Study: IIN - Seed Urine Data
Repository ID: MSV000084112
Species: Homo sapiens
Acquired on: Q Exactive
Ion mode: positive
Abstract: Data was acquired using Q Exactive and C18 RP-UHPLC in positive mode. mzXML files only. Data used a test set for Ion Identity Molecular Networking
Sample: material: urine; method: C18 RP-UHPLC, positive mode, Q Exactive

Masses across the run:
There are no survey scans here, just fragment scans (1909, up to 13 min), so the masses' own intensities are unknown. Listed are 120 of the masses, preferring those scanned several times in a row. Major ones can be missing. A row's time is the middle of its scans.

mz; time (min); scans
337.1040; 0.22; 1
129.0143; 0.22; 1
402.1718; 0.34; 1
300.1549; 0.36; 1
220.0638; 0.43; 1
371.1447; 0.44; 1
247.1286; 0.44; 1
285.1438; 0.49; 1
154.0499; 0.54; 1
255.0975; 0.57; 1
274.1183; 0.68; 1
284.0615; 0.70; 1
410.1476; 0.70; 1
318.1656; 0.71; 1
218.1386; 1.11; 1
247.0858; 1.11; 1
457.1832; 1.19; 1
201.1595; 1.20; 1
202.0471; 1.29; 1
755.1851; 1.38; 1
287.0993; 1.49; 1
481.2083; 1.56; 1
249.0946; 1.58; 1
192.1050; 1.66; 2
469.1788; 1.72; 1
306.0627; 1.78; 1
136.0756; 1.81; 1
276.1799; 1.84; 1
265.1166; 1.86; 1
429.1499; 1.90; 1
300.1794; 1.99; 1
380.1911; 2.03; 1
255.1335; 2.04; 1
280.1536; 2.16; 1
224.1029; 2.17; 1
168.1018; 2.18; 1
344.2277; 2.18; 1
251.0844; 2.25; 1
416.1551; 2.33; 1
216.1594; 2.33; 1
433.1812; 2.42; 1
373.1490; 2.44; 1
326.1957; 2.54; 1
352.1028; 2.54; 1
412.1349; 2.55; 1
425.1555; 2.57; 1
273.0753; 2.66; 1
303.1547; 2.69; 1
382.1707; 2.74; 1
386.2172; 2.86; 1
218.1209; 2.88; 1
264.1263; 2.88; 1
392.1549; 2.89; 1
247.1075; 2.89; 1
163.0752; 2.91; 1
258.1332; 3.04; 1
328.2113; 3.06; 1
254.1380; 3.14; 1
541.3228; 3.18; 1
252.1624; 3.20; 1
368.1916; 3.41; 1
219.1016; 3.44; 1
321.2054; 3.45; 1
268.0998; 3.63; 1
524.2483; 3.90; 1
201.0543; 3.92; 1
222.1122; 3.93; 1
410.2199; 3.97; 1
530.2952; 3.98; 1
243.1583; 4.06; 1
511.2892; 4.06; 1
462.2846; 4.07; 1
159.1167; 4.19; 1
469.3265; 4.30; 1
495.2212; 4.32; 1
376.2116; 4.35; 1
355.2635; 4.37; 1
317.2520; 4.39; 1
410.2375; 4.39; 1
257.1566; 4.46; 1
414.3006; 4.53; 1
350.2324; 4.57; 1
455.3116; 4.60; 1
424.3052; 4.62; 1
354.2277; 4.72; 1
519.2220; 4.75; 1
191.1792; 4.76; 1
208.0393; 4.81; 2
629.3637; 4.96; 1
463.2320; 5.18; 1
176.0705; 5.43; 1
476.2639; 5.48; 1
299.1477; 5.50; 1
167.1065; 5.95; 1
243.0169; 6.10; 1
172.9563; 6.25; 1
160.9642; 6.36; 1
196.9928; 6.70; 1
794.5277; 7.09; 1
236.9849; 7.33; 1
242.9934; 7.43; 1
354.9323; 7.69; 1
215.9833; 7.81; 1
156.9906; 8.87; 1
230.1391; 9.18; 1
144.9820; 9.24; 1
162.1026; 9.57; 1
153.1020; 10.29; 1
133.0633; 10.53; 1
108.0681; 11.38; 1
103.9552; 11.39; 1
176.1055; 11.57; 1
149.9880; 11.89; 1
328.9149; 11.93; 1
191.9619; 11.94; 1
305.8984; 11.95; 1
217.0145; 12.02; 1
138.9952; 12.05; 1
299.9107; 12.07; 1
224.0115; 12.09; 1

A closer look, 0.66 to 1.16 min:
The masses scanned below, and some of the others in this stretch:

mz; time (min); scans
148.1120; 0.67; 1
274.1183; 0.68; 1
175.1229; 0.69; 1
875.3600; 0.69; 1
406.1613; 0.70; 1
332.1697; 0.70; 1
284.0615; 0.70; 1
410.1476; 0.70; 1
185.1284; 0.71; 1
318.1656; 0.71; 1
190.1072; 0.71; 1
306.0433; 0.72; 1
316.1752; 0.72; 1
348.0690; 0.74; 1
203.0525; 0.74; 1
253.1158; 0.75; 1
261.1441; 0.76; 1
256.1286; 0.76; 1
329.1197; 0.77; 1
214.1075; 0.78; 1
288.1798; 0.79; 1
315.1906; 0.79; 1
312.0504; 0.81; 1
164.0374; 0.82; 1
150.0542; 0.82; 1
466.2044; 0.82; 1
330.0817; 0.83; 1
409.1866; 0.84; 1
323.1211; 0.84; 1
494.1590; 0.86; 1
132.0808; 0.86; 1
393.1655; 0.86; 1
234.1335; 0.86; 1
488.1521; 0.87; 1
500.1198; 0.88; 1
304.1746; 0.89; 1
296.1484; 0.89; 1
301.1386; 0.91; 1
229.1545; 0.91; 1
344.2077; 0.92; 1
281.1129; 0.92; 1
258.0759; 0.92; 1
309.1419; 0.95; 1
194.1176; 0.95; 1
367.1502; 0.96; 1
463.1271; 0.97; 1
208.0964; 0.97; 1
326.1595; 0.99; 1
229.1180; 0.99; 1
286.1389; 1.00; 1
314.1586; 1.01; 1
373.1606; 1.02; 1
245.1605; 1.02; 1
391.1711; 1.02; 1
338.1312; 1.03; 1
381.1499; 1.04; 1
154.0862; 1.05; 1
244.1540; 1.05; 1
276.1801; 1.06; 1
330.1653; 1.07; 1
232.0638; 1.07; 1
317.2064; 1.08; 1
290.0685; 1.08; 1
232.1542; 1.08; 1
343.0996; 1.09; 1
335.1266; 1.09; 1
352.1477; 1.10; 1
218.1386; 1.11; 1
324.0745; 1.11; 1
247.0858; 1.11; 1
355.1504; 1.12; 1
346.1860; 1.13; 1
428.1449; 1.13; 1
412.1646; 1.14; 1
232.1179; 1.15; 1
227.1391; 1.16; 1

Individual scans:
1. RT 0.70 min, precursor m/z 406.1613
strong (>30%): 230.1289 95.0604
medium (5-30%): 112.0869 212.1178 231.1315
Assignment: Mass differences fit C6H8O6 to 230.1289. Small ions: 112.0869 C5H10N3+, 95.0604 C5H7N2+. Tentative formulas, best first: C19H24N3O7+, score 0.23. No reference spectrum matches.

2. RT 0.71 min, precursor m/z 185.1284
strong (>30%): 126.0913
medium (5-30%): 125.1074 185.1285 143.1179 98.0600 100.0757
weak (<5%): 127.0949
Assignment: The ion is C9H17N2O2+.
Annotated peaks:
  98.0600 C5H8NO+ loss of C4H9NO
  100.0757 C5H10NO+ loss of C4H7NO
  125.1074 C7H13N2+ loss of C2H4O2
  126.0913 C7H12NO+ loss of C2H5NO
  143.1179 C7H15N2O+ loss of C2H2O
  185.1285 precursor

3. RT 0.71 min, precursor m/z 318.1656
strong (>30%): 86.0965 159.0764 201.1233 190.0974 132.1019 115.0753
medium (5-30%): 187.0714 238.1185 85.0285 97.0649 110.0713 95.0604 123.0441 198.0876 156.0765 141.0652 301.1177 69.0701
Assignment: Likely formula C13H23N3O6 ([M+H]+, ion C13H24N3O6+).
Annotated peaks:
  69.0701 C5H9+
  85.0285 C4H5O2+
  86.0965 C5H12N+
  95.0604 C5H7N2+
  97.0649 C6H9O+
  110.0713 C5H8N3+
  115.0753 C6H11O2+
  123.0441 C7H7O2+
  132.1019 C6H14NO2+
  141.0652 C6H9N2O2+
  156.0765 C6H10N3O2+
  159.0764 C6H11N2O3+
  187.0714 C7H11N2O4+
  190.0974 C10H12N3O+
  198.0876 C8H12N3O3+
  201.1233 C9H17N2O3+
  238.1185 C11H16N3O3+

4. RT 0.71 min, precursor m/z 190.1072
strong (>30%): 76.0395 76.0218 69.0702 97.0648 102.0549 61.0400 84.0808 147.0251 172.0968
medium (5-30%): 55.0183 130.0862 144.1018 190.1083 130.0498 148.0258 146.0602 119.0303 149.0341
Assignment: The ion is C8H16NO4+. Likely class: Carboxylic acids and derivatives.
Annotated peaks:
  55.0183 C3H3O+
  69.0702 C5H9+
  76.0395 C2H6NO2+
  84.0808 C5H10N+
  97.0648 C6H9O+ loss of C2H7NO3
  102.0549 C4H8NO2+ loss of C4H8O2
  130.0498 C5H8NO3+ loss of C3H8O
  130.0862 C6H12NO2+ loss of C2H4O2
  144.1018 C7H14NO2+ loss of CH2O2
  172.0968 C8H14NO3+ loss of H2O
  190.1083 precursor

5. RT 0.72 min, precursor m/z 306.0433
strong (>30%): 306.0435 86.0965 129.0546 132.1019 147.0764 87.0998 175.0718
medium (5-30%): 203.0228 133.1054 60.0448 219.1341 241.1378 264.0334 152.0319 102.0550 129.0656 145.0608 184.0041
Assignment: Likely formula C9H17NO5S2 ([M+Na]+, ion C9H17NNaO5S2+). This ion alone may not settle the call.
Annotated peaks:
  60.0448 C2H6NO+
  86.0965 C5H12N+
  102.0550 C4H8NO2+
  129.0546 C6H9O3+
  132.1019 C6H14NO2+
  152.0319 C5H7NNaO3+
  184.0041 C5H7NNaO3S+
  264.0334 C7H15NNaO4S2+ loss of C2H2O
  306.0435 precursor

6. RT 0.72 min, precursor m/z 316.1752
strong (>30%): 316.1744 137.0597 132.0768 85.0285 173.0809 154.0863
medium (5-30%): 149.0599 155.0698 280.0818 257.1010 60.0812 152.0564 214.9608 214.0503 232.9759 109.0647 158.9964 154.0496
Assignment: Lipid: CAR 8:2;O2 (C15H25NO6, [M+H]+).
Annotated peaks:
  60.0812 C3H10N+
  85.0285 C4H5O2+
  109.0647 C7H9O+
  137.0597 C8H9O2+
  149.0599 C9H9O2+
  154.0496 C7H8NO3+
  154.0863 C8H12NO2+
  155.0698 C8H11O3+
  173.0809 C8H13O4+
  257.1010 C12H17O6+ loss of C3H9N
  316.1744 precursor

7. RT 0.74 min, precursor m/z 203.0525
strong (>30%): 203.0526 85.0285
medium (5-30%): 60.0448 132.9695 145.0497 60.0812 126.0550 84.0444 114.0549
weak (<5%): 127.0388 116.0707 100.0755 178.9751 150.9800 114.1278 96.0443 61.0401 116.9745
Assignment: Ion formula probably C6H12NaO6+. This ion alone may not settle the call.
Annotated peaks:
  85.0285 C4H5O2+
  127.0388 C6H7O3+
  145.0497 C6H9O4+
  203.0526 precursor

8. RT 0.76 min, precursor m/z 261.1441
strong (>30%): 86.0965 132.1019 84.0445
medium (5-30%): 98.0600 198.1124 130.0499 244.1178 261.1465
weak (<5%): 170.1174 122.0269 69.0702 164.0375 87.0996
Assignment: Neutral formula C11H20N2O5 ([M+H]+); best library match gamma-Glutamylleucine, SMILES CC(C)CC(NC(=O)CCC(N)C(=O)O)C(=O)O. Isomers are not excluded.
Annotated peaks:
  84.0445 C4H6NO+
  86.0965 C5H12N+
  130.0499 C5H8NO3+
  132.1019 C6H14NO2+
  170.1174 C9H16NO2+ loss of C2H5NO3
  198.1124 C10H16NO3+ loss of CH5NO2
  244.1178 C11H18NO5+ loss of NH3
  261.1465 precursor

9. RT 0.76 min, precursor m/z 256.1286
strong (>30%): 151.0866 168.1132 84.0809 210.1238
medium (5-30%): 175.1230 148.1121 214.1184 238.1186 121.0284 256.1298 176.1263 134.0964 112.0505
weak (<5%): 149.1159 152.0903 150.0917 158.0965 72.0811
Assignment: Likely formula C11H17N3O4 ([M+H]+, ion C11H18N3O4+).
Annotated peaks:
  84.0809 C5H10N+
  112.0505 C4H6N3O+
  121.0284 C7H5O2+
  134.0964 C9H12N+
  148.1121 C10H14N+
  150.0917 C9H12NO+
  151.0866 C8H11N2O+
  168.1132 C8H14N3O+ loss of C3H4O3
  210.1238 C10H16N3O2+ loss of CH2O2
  214.1184 C9H16N3O3+ loss of C2H2O
  238.1186 C11H16N3O3+ loss of H2O
  256.1298 precursor
Possible structures for C11H17N3O4 [M+H]+ (probability):
  0.21 CC(=O)NC(CCCCNC(=O)CC#N)C(=O)O (in silico)
  0.79 not listed

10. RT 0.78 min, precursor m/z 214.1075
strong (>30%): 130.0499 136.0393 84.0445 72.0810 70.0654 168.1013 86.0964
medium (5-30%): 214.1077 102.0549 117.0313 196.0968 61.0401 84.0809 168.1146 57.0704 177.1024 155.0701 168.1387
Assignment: Likely formula C10H15NO4 ([M+H]+, ion C10H16NO4+).
Annotated peaks:
  57.0704 C4H9+
  70.0654 C4H8N+
  72.0810 C4H10N+
  84.0445 C4H6NO+
  84.0809 C5H10N+
  86.0964 C5H12N+
  102.0549 C4H8NO2+
  130.0499 C5H8NO3+ loss of C5H8O
  136.0393 C7H6NO2+
  155.0701 C8H11O3+ loss of C2H5NO
  168.1013 C9H14NO2+ loss of CH2O2
  196.0968 C10H14NO3+ loss of H2O
  214.1077 precursor

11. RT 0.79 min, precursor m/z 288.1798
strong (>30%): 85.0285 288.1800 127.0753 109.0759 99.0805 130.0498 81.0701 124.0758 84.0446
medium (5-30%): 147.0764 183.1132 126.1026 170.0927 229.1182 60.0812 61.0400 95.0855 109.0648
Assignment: Lipid: CAR 7:1;O (C14H25NO5, [M+H]+). Only the carbons, unsaturation and extra oxygens of the chain are known.
Annotated peaks:
  60.0812 C3H10N+
  81.0701 C6H9+
  84.0446 C4H6NO+
  85.0285 C4H5O2+
  95.0855 C7H11+
  99.0805 C6H11O+
  109.0648 C7H9O+
  124.0758 C7H10NO+
  127.0753 C7H11O2+
  130.0498 C5H8NO3+
  288.1800 precursor

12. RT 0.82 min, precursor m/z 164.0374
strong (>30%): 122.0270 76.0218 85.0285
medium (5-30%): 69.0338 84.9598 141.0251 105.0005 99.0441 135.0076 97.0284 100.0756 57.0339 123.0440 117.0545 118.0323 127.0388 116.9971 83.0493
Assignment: The ion is C5H10NO3S+.
Annotated peaks:
  57.0339 C3H5O+
  69.0338 C4H5O+ loss of CH5NO2S
  76.0218 C2H6NS+ loss of C3H4O3
  83.0493 C5H7O+ loss of H3NO2S
  85.0285 C4H5O2+ loss of CH5NOS
  97.0284 C5H5O2+
  99.0441 C5H7O2+ loss of H3NOS
  100.0756 C5H10NO+ loss of O2S
  105.0005 C3H5O2S+ loss of C2H5NO
  117.0545 C5H9O3+ loss of HNS
  118.0323 C4H8NOS+ loss of CH2O2
  122.0270 C3H8NO2S+ loss of C2H2O

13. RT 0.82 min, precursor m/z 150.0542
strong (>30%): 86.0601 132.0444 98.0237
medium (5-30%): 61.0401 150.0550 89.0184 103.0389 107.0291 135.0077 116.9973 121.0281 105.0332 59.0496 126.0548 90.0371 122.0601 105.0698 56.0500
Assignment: Likely formula C8H7NO2 ([M+H]+, ion C8H8NO2+).

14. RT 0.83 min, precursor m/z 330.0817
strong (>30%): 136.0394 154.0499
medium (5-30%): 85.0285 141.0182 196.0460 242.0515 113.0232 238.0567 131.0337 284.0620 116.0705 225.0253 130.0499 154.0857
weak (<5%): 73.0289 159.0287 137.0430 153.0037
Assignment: Likely formula C13H15NO9 ([M+H]+, ion C13H16NO9+).
Annotated peaks:
  73.0289 C3H5O2+
  85.0285 C4H5O2+
  113.0232 C5H5O3+
  116.0705 C5H10NO2+
  130.0499 C5H8NO3+
  131.0337 C5H7O4+
  136.0394 C7H6NO2+
  141.0182 C6H5O4+
  154.0499 C7H8NO3+
  154.0857 C8H12NO2+
  159.0287 C6H7O5+
  196.0460 C5H10NO7+
  238.0567 C7H12NO8+ loss of C6H4O
  242.0515 C6H12NO9+ loss of C7H4

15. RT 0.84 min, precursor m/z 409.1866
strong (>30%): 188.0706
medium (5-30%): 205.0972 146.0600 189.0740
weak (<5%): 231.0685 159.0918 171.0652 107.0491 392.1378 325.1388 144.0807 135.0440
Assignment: The ion is C22H25N4O4+. Likely class: Indoles and derivatives.
Annotated peaks:
  146.0600 C9H8NO+
  188.0706 C11H10NO2+
  205.0972 C11H13N2O2+

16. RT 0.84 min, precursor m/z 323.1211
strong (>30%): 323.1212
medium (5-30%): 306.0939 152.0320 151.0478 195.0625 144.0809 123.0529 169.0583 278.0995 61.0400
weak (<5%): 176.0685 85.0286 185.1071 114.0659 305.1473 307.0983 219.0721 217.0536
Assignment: Likely formula C13H20N2O6 ([M+Na]+, ion C13H20N2NaO6+). Likely class: Carboxylic acids and derivatives.
Annotated peaks:
  85.0286 C4H5O2+
  123.0529 C4H8N2NaO+
  144.0809 C10H10N+
  151.0478 C5H8N2NaO2+
  152.0320 C5H7NNaO3+
  169.0583 C5H10N2NaO3+
  176.0685 C8H11NNaO2+
  185.1071 C12H13N2+
  195.0625 C8H12NaO4+
  278.0995 C12H17NNaO5+ loss of CH3NO
  306.0939 C13H17NNaO6+ loss of NH3
  323.1212 precursor

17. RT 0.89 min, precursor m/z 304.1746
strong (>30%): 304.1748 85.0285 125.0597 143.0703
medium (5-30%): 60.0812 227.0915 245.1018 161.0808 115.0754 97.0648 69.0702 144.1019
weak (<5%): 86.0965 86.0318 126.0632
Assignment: Fragments are those of a acylcarnitine. Mass fits CAR 7:1;O2, C14H25NO6, as [M+H]+. Only the carbons, unsaturation and extra oxygens of the chain are known.
Annotated peaks:
  60.0812 C3H10N+
  69.0702 C5H9+
  85.0285 C4H5O2+
  97.0648 C6H9O+
  115.0754 C6H11O2+
  125.0597 C7H9O2+
  143.0703 C7H11O3+
  144.1019 C7H14NO2+
  161.0808 C7H13O4+
  227.0915 C11H15O5+
  245.1018 C11H17O6+ loss of C3H9N
  304.1748 precursor

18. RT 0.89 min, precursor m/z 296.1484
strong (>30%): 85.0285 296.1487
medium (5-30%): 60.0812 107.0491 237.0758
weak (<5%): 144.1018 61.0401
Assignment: The ion is C15H22NO5+. Likely class: Fatty Acyls.
Annotated peaks:
  60.0812 C3H10N+
  85.0285 C4H5O2+
  107.0491 C7H7O+
  237.0758 C12H13O5+ loss of C3H9N
  296.1487 precursor
Possible structures for C15H21NO5 [M+H]+ (probability):
  0.28 4-hydroxyphenylacetoylcarnitine, C[N+](C)(C)CC(CC(=O)[O-])OC(=O)Cc1ccc(O)cc1
  0.03 C[N+](C)(C)CC(CC(=O)[O-])OC(=O)Cc1cccc(O)c1 (in silico)
  0.69 not listed

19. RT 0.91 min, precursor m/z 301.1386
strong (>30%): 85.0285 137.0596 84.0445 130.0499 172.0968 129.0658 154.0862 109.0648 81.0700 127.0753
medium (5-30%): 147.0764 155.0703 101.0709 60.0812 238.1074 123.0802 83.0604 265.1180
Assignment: Appears at about the same time as scan 16, and together they fit one molecule, C13H20N2O6, as [M+Na]+ there and [M+H]+ here. The ion is then C13H21N2O6+.
Annotated peaks:
  60.0812 C3H10N+
  81.0700 C6H9+
  83.0604 C4H7N2+
  84.0445 C4H6NO+
  85.0285 C4H5O2+
  101.0709 C4H9N2O+
  109.0648 C7H9O+
  123.0802 C8H11O+
  127.0753 C7H11O2+
  129.0658 C5H9N2O2+
  130.0499 C5H8NO3+
  137.0596 C8H9O2+
  147.0764 C5H11N2O3+
  154.0862 C8H12NO2+
  155.0703 C8H11O3+
  172.0968 C8H14NO3+
  238.1074 C12H16NO4+ loss of CH5NO2
  265.1180 C13H17N2O4+ loss of 2 H2O

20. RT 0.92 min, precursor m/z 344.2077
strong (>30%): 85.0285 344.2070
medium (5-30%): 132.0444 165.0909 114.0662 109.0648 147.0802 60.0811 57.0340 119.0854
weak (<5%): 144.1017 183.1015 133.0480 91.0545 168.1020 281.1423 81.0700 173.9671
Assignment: CAR 10:2;O2, C17H29NO6, [M+H]+; acylcarnitine by its class-specific fragments. Only the carbons, unsaturation and extra oxygens of the chain are known.
Annotated peaks:
  57.0340 C3H5O+
  60.0811 C3H10N+
  85.0285 C4H5O2+
  91.0545 C7H7+
  109.0648 C7H9O+
  119.0854 C9H11+
  132.0444 C8H6NO+
  144.1017 C7H14NO2+
  147.0802 C10H11O+
  165.0909 C10H13O2+
  168.1020 C9H14NO2+
  183.1015 C10H15O3+
  344.2070 precursor

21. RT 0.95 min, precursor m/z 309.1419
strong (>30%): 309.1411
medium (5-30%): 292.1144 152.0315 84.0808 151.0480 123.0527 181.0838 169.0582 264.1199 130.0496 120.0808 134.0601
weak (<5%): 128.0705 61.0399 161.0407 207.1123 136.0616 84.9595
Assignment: Likely formula C13H22N2O5 ([M+Na]+, ion C13H22N2NaO5+).
Annotated peaks:
  84.0808 C5H10N+
  120.0808 C8H10N+
  123.0527 C4H8N2NaO+
  128.0705 C6H10NO2+
  130.0496 C5H8NO3+
  134.0601 C8H8NO+
  151.0480 C5H8N2NaO2+
  152.0315 C5H7NNaO3+
  169.0582 C5H10N2NaO3+
  181.0838 C8H14NaO3+
  207.1123 C11H15N2O2+
  264.1199 C12H19NNaO4+ loss of CH3NO
  292.1144 C13H19NNaO5+ loss of NH3
  309.1411 precursor

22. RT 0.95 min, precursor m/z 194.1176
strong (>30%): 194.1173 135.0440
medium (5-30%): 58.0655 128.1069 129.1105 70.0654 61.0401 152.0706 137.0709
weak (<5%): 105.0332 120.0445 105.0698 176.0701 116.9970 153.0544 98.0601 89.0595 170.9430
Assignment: The ion is C11H16NO2+.
Annotated peaks:
  58.0655 C3H8N+
  70.0654 C4H8N+
  98.0601 C5H8NO+ loss of C6H8O
  105.0332 C7H5O+ loss of C4H11NO
  105.0698 C8H9+ loss of C3H7NO2
  120.0445 C7H6NO+ loss of C4H10O
  128.1069 C7H14NO+ loss of C4H2O
  135.0440 C8H7O2+ loss of C3H9N
  152.0706 C8H10NO2+ loss of C3H6
  194.1173 precursor

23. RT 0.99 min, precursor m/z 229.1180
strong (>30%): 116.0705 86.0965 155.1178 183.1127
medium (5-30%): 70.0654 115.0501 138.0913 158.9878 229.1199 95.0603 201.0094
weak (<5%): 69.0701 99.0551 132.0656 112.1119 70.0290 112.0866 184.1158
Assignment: Likely formula C10H16N2O4 ([M+H]+, ion C10H17N2O4+).
Annotated peaks:
  69.0701 C5H9+
  70.0654 C4H8N+
  86.0965 C5H12N+
  95.0603 C5H7N2+
  99.0551 C4H7N2O+
  115.0501 C4H7N2O2+
  116.0705 C5H10NO2+
  132.0656 C5H10NO3+ loss of C5H7NO
  138.0913 C8H12NO+ loss of C2H5NO3
  155.1178 C8H15N2O+ loss of C2H2O3
  183.1127 C9H15N2O2+ loss of CH2O2
  229.1199 precursor

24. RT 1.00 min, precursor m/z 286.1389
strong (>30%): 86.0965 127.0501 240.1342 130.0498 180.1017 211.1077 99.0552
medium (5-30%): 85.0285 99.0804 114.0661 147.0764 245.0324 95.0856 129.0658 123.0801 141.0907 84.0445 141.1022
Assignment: The ion is C12H20N3O5+.
Annotated peaks:
  84.0445 C4H6NO+
  85.0285 C4H5O2+
  86.0965 C5H12N+
  95.0856 C7H11+
  99.0552 C4H7N2O+
  99.0804 C6H11O+
  114.0661 C4H8N3O+
  123.0801 C8H11O+
  127.0501 C5H7N2O2+
  129.0658 C5H9N2O2+
  130.0498 C5H8NO3+
  141.0907 C8H13O2+
  141.1022 C7H13N2O+
  147.0764 C5H11N2O3+
  180.1017 C10H14NO2+
  211.1077 C10H15N2O3+ loss of C2H5NO2
  240.1342 C11H18N3O3+ loss of CH2O2

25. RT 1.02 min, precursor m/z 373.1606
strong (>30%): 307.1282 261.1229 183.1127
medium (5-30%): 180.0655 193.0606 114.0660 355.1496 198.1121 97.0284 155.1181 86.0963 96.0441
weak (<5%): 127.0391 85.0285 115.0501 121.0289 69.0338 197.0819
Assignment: Mass differences fit H2O to 355.1496. Tentative formulas, best first: C16H25N2O8+, score 0.70; C17H21N6O4+, score 0.11. If right, neutral C16H24N2O8, [M+H]+. Under C16H25N2O8+: assigned product ions: 355.1496 C16H23N2O7+, 307.1282 C15H19N2O5+, 261.1229 C14H17N2O3+, 198.1121 C10H16NO3+, 193.0606 C9H9N2O3+, 183.1127 C9H15N2O2+, 180.0655 C9H10NO3+, 155.1181 C8H15N2O+, 127.0391 C6H7O3+, 121.0289 C7H5O2+, 115.0501 C4H7N2O2+, 97.0284 C5H5O2+, 96.0441 C5H6NO+, 86.0963 C5H12N+, 85.0285 C4H5O2+. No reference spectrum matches.

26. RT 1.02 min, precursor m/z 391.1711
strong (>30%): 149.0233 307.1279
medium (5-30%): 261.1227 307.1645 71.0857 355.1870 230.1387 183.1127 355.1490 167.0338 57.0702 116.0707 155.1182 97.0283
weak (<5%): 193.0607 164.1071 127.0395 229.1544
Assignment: Mass differences fit 2 H2O to 355.1490. Tentative formulas, best first: C16H27N2O9+, score 0.65. Under C16H27N2O9+: assigned ions: 355.1490 C16H23N2O7+, 307.1279 C15H19N2O5+, 261.1227 C14H17N2O3+, 230.1387 C11H20NO4+, 229.1544 C11H21N2O3+, 193.0607 C9H9N2O3+, 183.1127 C9H15N2O2+, 167.0338 C8H7O4+, 164.1071 C10H14NO+, 155.1182 C8H15N2O+, 149.0233 C8H5O3+, 127.0395 C6H7O3+, 116.0707 C5H10NO2+, 97.0283 C5H5O2+, 71.0857 C5H11+, 57.0702 C4H9+. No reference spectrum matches.

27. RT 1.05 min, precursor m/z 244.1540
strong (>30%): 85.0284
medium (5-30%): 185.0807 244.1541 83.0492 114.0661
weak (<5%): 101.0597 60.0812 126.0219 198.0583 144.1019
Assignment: C12H22NO4, seen as [M]+: CAR 5:1.
Annotated peaks:
  60.0812 C3H10N+
  83.0492 C5H7O+
  85.0284 C4H5O2+
  101.0597 C5H9O2+
  144.1019 C7H14NO2+
  185.0807 C9H13O4+ loss of C3H9N
  244.1541 precursor

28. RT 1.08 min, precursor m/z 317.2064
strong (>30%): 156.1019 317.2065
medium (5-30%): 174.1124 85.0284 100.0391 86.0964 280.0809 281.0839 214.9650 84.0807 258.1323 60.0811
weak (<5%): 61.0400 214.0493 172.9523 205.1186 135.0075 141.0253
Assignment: Likely formula C15H28N2O5 ([M+H]+, ion C15H29N2O5+).
Annotated peaks:
  60.0811 C3H10N+
  84.0807 C5H10N+
  85.0284 C4H5O2+
  86.0964 C5H12N+
  100.0391 C4H6NO2+
  156.1019 C8H14NO2+
  174.1124 C8H16NO3+
  205.1186 C8H17N2O4+
  258.1323 C12H20NO5+ loss of C3H9N
  317.2065 precursor

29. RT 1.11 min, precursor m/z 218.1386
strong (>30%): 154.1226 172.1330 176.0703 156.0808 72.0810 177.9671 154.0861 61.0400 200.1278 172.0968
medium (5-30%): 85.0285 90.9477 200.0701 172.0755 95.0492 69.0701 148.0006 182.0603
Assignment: The ion is C10H20NO4+.
Annotated peaks:
  69.0701 C5H9+
  72.0810 C4H10N+
  85.0285 C4H5O2+
  95.0492 C6H7O+
  154.0861 C8H12NO2+
  154.1226 C9H16NO+ loss of CH2O2 + H2O
  172.0968 C8H14NO3+ loss of C2H6O
  172.1330 C9H18NO2+ loss of CH2O2
  200.1278 C10H18NO3+ loss of H2O

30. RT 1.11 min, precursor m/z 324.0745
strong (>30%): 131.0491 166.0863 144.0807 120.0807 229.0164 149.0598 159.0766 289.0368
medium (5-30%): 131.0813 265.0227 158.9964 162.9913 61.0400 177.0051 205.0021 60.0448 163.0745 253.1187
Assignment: Ion formula probably C11H18NO8S+. This scan alone may not settle the call.
Annotated peaks:
  131.0491 C9H7O+
  149.0598 C9H9O2+
  158.9964 C2H7O6S+
  163.0745 C10H11O2+
  166.0863 C9H12NO2+
  205.0021 C3H9O8S+
  229.0164 C9H9O5S+
  289.0368 C11H13O7S+ loss of H2O + NH3

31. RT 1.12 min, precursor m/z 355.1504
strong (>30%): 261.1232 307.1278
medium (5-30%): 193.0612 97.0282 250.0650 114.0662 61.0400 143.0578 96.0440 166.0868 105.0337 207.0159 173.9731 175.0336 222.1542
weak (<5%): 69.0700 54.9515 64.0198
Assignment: Small ions: 166.0868 C9H12NO2+, 114.0662 C4H8N3O+, 97.0282 C5H5O2+. Tentative formulas, best first: C16H23N2O7+, score 0.21. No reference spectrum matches.

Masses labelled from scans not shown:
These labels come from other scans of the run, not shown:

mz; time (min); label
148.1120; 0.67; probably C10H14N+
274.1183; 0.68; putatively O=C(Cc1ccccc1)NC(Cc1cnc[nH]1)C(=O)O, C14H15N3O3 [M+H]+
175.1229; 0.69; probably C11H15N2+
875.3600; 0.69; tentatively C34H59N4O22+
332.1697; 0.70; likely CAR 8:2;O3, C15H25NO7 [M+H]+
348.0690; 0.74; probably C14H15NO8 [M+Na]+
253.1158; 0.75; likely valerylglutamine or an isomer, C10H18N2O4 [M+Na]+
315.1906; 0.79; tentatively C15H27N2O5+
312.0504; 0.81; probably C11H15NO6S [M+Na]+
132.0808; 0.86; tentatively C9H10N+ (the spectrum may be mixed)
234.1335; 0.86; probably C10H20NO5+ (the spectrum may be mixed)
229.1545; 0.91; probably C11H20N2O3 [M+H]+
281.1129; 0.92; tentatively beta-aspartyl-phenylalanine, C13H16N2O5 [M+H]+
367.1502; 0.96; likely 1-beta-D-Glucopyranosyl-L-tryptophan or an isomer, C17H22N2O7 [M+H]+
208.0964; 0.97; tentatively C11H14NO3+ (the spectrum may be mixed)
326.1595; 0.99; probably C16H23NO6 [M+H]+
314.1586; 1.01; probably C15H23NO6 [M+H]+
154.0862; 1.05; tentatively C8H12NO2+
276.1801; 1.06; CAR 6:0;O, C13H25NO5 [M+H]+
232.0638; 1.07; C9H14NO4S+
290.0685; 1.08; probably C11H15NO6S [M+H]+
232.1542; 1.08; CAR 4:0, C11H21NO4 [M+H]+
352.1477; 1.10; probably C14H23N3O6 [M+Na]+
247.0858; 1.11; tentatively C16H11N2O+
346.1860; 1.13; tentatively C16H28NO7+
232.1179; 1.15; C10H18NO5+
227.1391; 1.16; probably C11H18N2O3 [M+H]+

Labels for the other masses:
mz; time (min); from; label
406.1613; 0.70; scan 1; unlabelled
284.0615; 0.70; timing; probably [M+H]+ of the molecule that gives 306.0433 (C9H17NO5S2)
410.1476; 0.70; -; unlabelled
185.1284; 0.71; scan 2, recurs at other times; C9H17N2O2+ (perhaps background, or a peak's tail)
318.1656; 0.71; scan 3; probably C13H23N3O6 [M+H]+
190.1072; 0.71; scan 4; C8H16NO4+
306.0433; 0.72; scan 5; probably C9H17NO5S2 [M+Na]+
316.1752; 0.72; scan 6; CAR 8:2;O2, C15H25NO6 [M+H]+
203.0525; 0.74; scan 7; tentatively C6H12NaO6+
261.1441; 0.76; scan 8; putatively gamma-Glutamylleucine or an isomer, C11H20N2O5 [M+H]+
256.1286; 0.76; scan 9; probably C11H17N3O4 [M+H]+
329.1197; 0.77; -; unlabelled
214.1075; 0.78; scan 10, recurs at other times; probably C10H15NO4 [M+H]+ (perhaps background, or a peak's tail)
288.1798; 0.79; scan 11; CAR 7:1;O, C14H25NO5 [M+H]+
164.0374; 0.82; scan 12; C5H10NO3S+
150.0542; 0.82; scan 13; probably C8H7NO2 [M+H]+
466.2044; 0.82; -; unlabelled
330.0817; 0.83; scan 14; probably C13H15NO9 [M+H]+
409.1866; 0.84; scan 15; C22H25N4O4+
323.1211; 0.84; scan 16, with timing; probably [M+Na]+ of the molecule that gives 301.1386 (C13H20N2O6)
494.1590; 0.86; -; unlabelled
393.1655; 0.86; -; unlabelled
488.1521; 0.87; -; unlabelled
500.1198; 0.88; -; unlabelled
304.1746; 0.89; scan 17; CAR 7:1;O2, C14H25NO6 [M+H]+
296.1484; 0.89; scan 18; C15H22NO5+
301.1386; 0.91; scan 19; probably C13H20N2O6 [M+H]+
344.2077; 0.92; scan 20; CAR 10:2;O2, C17H29NO6 [M+H]+
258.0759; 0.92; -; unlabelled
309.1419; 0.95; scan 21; probably C13H22N2O5 [M+Na]+
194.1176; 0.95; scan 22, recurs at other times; C11H16NO2+ (perhaps background, or a peak's tail)
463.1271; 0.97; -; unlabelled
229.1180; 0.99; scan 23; probably C10H16N2O4 [M+H]+
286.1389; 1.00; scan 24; C12H20N3O5+
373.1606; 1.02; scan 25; unlabelled
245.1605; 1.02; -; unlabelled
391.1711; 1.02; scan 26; unlabelled
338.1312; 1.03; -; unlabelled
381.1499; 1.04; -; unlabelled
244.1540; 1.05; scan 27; putatively CAR 5:1, C12H22NO4 [M]+
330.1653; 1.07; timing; probably [M+H]+ of the molecule that gives 352.1477 (C14H23N3O6)
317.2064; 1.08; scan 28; probably C15H28N2O5 [M+H]+
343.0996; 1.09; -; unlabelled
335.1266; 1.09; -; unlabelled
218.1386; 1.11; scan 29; C10H20NO4+
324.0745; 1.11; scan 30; tentatively C11H18NO8S+
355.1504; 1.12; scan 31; unlabelled
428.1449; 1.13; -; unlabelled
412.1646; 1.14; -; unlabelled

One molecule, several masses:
- At 0.72 min, 2 masses probably come from one molecule, C9H17NO5S2: 306.0433 [M+Na]+ and 284.0615 [M+H]+.
- At 0.91 min, 2 masses probably come from one molecule, C13H20N2O6: 301.1386 [M+H]+ and 323.1211 [M+Na]+.
- At 1.10 min, 2 masses probably come from one molecule, C14H23N3O6: 352.1477 [M+Na]+ and 330.1653 [M+H]+.